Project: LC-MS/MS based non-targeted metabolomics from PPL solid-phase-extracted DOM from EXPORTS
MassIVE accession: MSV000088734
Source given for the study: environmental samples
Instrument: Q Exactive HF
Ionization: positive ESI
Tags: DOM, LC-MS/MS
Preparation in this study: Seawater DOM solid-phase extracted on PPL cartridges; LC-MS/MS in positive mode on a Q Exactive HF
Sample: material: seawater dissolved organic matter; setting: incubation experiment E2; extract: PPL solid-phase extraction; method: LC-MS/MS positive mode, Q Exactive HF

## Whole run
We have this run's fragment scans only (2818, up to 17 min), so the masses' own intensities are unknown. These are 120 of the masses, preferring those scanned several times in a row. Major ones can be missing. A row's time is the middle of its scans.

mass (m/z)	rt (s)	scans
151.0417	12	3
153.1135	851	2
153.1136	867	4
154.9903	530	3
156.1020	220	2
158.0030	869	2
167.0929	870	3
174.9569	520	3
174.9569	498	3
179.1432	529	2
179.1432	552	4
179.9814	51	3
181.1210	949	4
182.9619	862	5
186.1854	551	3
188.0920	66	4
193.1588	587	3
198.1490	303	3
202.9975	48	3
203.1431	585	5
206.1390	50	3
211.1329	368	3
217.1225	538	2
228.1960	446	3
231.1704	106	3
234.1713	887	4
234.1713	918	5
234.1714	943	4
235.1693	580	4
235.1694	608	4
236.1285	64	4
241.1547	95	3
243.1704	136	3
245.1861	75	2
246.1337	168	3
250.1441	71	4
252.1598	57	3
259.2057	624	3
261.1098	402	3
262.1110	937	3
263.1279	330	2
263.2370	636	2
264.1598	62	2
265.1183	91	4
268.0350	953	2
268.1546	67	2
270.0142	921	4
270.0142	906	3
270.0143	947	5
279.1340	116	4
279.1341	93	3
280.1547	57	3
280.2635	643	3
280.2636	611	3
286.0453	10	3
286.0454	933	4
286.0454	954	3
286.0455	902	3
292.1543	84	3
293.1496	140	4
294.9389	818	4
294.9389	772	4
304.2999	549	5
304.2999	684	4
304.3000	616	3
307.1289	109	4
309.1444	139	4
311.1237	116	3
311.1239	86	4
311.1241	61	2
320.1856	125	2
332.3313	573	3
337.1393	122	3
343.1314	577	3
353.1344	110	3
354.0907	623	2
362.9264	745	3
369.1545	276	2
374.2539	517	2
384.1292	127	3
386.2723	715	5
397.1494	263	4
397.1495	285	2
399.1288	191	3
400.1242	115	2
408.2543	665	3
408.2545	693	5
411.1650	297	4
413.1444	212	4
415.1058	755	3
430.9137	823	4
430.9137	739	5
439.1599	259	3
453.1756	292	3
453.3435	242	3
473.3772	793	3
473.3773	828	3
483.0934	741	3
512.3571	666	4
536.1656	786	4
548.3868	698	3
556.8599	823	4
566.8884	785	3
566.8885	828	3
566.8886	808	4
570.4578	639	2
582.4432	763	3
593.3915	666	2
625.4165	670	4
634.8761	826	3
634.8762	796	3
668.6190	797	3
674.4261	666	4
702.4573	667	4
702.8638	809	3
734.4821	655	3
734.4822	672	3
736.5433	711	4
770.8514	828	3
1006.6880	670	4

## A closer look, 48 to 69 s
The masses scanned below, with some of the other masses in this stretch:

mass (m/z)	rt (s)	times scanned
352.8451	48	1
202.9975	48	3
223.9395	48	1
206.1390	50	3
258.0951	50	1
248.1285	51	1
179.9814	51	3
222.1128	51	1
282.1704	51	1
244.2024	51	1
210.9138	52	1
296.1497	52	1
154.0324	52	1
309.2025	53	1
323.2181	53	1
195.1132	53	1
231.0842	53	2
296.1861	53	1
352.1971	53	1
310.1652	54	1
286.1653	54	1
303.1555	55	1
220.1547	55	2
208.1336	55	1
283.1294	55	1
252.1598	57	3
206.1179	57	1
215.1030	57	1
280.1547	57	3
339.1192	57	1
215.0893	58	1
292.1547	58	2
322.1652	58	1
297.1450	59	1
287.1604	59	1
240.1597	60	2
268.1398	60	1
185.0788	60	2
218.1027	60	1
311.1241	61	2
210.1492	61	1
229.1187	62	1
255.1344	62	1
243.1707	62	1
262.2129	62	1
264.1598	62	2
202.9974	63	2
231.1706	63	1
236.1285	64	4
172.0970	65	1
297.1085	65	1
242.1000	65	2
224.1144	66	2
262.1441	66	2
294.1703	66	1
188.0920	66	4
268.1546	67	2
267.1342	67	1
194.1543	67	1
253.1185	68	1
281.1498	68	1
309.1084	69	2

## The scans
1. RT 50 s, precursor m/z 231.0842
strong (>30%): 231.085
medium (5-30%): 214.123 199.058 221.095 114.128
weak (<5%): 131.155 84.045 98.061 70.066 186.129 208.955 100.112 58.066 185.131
Precursor loses CH4O to 199.058. Low-mass fragments fit 84.045 C4H6NO+, 70.066 C4H8N+, 58.066 C3H8N+. Commonly read as 84.045 (glutamate or glutamine fragment), 70.066 (proline immonium), though other structures fit.

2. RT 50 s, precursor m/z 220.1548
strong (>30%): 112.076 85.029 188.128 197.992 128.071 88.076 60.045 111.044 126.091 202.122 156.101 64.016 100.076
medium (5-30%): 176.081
Likely formula C10H21NO4 ([M+H]+, ion C10H22NO4+). Confidence 0.77.

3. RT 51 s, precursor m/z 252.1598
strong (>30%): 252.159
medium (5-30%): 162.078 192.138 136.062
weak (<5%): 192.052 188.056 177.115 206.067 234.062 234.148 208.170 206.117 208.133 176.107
Best ion formula, uncertain: C14H22NO3+. This scan alone may not settle the call.

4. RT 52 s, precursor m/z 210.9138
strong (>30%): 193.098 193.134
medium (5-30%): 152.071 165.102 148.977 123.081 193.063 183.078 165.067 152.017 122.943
Not annotated.

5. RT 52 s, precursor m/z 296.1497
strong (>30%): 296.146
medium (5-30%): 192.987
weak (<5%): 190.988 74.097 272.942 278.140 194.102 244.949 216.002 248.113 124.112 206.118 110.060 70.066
Precursor loses H2O to 278.140. Low-mass fragments fit 124.112 C8H14N+, 110.060 C6H8NO+, 74.097 C4H12N+, 70.066 C4H8N+.

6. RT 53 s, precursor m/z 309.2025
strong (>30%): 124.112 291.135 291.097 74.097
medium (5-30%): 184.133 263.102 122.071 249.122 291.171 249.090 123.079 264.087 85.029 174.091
Low-mass fragments fit 85.029 C4H5O2+, 74.097 C4H12N+.

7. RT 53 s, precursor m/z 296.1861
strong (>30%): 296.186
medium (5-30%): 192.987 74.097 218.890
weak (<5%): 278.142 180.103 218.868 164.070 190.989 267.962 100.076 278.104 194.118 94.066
Low-mass fragments fit 100.076 C5H10NO+, 94.066 C6H8N+, 74.097 C4H12N+.

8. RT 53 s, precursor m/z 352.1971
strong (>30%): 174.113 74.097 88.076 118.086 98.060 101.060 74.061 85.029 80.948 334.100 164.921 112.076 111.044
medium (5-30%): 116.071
Likely formula C15H29NO8 ([M+H]+, ion C15H30NO8+). This scan alone may not settle the call. Confidence 0.89.

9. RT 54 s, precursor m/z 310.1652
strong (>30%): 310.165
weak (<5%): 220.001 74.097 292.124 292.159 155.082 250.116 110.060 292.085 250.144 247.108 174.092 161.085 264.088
Best ion formula, uncertain: C16H24NO5+. This scan alone may not settle the call.

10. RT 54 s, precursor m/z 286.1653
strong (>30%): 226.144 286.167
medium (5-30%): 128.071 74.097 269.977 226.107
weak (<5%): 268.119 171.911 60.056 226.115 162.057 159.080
Best ion formula, uncertain: C14H24NO5+. Another ion of the same compound would help confirm this. Confidence 0.88.

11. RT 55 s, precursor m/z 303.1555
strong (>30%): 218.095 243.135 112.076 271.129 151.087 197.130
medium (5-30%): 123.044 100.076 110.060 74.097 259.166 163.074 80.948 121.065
Candidate ion formulas, none certain: C13H23N2O6+ 0.11. Precursor loses CO2 to 259.166, C2H4O2 to 243.135, C8H13NO5 to 100.076. Low-mass fragments fit 123.044 C7H7O2+, 112.076 C6H10NO+, 110.060 C6H8NO+, 100.076 C5H10NO+, 74.097 C4H12N+.

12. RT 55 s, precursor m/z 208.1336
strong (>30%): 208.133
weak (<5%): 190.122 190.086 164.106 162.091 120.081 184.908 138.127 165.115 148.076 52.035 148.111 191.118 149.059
Best ion formula, uncertain: C12H18NO2+. Confidence 0.81.

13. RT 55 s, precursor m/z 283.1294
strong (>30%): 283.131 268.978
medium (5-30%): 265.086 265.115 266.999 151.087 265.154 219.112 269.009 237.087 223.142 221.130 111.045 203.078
Best ion formula, uncertain: C13H19N2O5+. Another ion of the same compound would help confirm this.

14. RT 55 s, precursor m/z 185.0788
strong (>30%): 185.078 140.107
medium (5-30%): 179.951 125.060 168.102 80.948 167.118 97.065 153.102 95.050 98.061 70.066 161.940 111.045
Low-mass fragments fit 111.045 C6H7O2+.

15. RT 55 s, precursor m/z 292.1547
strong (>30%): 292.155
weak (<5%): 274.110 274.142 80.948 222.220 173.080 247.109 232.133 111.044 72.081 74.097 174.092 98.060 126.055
Composition C16H22NO4+; not identified further. This scan alone may not settle the call.

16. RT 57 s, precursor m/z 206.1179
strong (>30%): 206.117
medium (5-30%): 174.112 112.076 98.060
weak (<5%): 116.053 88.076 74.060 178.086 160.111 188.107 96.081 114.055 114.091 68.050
Best ion formula, uncertain: C12H16NO2+. Confidence 0.59.

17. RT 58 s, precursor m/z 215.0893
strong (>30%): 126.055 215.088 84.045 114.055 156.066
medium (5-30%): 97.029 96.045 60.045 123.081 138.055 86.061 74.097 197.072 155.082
Low-mass fragments fit 156.066 C7H10NO3+, 138.055 C7H8NO2+, 96.045 C5H6NO+, 84.045 C4H6NO+, 60.045 C2H6NO+. Commonly read as 84.045 (glutamate or glutamine fragment), though other structures fit.

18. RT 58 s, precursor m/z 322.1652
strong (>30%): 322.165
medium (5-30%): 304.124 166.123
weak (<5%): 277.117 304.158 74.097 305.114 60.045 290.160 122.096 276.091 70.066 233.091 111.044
Best ion formula, uncertain: C17H24NO5+. This scan alone may not settle the call.

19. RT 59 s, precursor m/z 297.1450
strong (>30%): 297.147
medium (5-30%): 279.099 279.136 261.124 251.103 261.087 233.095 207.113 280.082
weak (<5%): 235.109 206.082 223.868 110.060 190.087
Likely formula C14H20N2O5 ([M+H]+, ion C14H21N2O5+). This scan alone may not settle the call. Confidence 0.71.

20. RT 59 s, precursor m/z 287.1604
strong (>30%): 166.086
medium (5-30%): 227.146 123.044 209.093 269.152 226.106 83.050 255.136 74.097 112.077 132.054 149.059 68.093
Best ion formula, uncertain: C13H23N2O5+. This scan alone may not settle the call. Confidence 0.73.

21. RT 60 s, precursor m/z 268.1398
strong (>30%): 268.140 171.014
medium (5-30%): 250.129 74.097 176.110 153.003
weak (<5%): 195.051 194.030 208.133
Precursor loses H2O to 250.129. Low-mass fragments fit 74.097 C4H12N+.

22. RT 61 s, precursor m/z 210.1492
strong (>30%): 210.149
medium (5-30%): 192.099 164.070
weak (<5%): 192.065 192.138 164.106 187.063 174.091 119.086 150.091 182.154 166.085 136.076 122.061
Best ion formula, uncertain: C12H20NO2+.

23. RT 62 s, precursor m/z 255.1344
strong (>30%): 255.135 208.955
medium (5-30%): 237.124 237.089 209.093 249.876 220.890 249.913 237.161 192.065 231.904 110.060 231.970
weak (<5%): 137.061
Best ion formula, uncertain: C12H19N2O4+. Another ion of the same compound would help confirm this.

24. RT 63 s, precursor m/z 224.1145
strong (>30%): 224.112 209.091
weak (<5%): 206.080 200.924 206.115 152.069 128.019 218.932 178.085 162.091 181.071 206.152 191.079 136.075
No confident match or formula.

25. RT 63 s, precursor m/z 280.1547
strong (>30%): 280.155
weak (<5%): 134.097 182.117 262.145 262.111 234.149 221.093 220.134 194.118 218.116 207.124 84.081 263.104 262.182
Composition C15H22NO4+; not identified further. Confidence 0.97.

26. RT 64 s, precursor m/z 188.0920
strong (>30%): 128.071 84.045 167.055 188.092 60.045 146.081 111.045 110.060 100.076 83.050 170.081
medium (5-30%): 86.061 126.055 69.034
Composition C8H14NO4+; not identified further. Confidence 1.00.

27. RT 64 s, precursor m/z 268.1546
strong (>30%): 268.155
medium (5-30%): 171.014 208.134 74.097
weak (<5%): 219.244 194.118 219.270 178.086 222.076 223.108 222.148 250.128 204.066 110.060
Best ion formula, uncertain: C14H22NO4+.

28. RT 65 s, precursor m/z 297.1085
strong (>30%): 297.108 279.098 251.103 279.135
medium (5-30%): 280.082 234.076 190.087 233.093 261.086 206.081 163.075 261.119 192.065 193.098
Likely formula C13H16N2O6 ([M+H]+, ion C13H17N2O6+). Confidence 0.77.
Ranked candidates for C13H16N2O6 [M+H]+:
O=C(O)CCCN=CC=C1C=C(C(=O)O)NC(C(=O)O)C1, p=13%
O=C(O)CCC(N=CC=C1C=C(C(=O)O)NCC1)C(=O)O, p=4%
Cc1ncc(CO)c(C=NC(CCC(=O)O)C(=O)O)c1O, p=4%
none of these, p=79%

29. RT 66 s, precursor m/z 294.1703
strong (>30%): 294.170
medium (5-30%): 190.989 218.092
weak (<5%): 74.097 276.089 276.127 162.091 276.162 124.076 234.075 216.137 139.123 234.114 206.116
Best ion formula, uncertain: C16H24NO4+. This scan alone may not settle the call.

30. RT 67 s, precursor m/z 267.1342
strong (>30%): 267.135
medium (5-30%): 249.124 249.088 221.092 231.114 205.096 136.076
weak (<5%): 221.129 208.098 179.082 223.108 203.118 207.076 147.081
Likely formula C13H18N2O4 ([M+H]+, ion C13H19N2O4+). Confidence 0.76.
Ranked candidates for C13H18N2O4 [M+H]+:
jenamidine B, CC(=CC(C)O)C1=CC(=O)N2CCCC(=O)C2(O)N1, p=19%
Jenamidine C, CCC=C(CO)C1=CC(=O)N2CCCC(=O)C2(O)N1, p=11%
none of these, p=70%

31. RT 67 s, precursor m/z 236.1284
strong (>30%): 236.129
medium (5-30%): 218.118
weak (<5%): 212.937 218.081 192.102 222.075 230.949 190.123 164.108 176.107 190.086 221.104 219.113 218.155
Composition C13H18NO3+; not identified further. Confidence 0.98.

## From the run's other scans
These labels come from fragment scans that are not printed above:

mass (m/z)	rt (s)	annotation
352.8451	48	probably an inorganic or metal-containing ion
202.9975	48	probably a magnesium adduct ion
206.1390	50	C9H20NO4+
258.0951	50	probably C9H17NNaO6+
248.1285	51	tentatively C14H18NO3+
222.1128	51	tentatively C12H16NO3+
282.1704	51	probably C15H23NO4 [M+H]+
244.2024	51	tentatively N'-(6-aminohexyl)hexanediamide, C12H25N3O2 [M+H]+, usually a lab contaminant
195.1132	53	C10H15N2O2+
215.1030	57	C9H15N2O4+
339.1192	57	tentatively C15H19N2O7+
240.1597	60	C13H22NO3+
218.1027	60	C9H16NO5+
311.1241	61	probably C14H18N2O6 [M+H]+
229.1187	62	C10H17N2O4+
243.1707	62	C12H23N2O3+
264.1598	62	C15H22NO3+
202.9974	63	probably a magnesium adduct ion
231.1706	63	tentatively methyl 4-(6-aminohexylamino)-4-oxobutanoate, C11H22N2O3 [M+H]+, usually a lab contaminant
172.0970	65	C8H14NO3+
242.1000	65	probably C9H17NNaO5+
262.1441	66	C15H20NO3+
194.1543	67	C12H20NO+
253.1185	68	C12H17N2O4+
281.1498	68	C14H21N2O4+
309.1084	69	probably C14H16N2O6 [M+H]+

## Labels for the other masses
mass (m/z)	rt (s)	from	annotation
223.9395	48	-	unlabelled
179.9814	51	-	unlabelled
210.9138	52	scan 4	unlabelled
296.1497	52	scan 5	unlabelled
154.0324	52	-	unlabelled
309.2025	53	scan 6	unlabelled
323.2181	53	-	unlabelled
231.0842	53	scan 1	unlabelled
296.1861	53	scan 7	unlabelled
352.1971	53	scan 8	probably C15H29NO8 [M+H]+
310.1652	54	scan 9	tentatively C16H24NO5+
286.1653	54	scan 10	tentatively C14H24NO5+
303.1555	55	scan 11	unlabelled
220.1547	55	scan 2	probably C10H21NO4 [M+H]+
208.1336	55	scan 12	tentatively C12H18NO2+
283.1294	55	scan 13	tentatively C13H19N2O5+
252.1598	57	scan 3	tentatively C14H22NO3+
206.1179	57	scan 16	tentatively C12H16NO2+
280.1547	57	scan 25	C15H22NO4+
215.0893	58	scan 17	unlabelled
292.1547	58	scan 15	probably C16H22NO4+
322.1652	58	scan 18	tentatively C17H24NO5+
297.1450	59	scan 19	probably C14H20N2O5 [M+H]+
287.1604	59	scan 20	tentatively C13H23N2O5+
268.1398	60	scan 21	unlabelled
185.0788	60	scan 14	unlabelled
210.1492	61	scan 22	tentatively C12H20NO2+
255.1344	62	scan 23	tentatively C12H19N2O4+
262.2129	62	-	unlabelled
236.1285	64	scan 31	C13H18NO3+
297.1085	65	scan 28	probably C13H16N2O6 [M+H]+
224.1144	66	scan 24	unlabelled
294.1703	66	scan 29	tentatively C16H24NO4+
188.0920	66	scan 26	C8H14NO4+
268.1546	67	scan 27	tentatively C14H22NO4+
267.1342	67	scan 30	probably C13H18N2O4 [M+H]+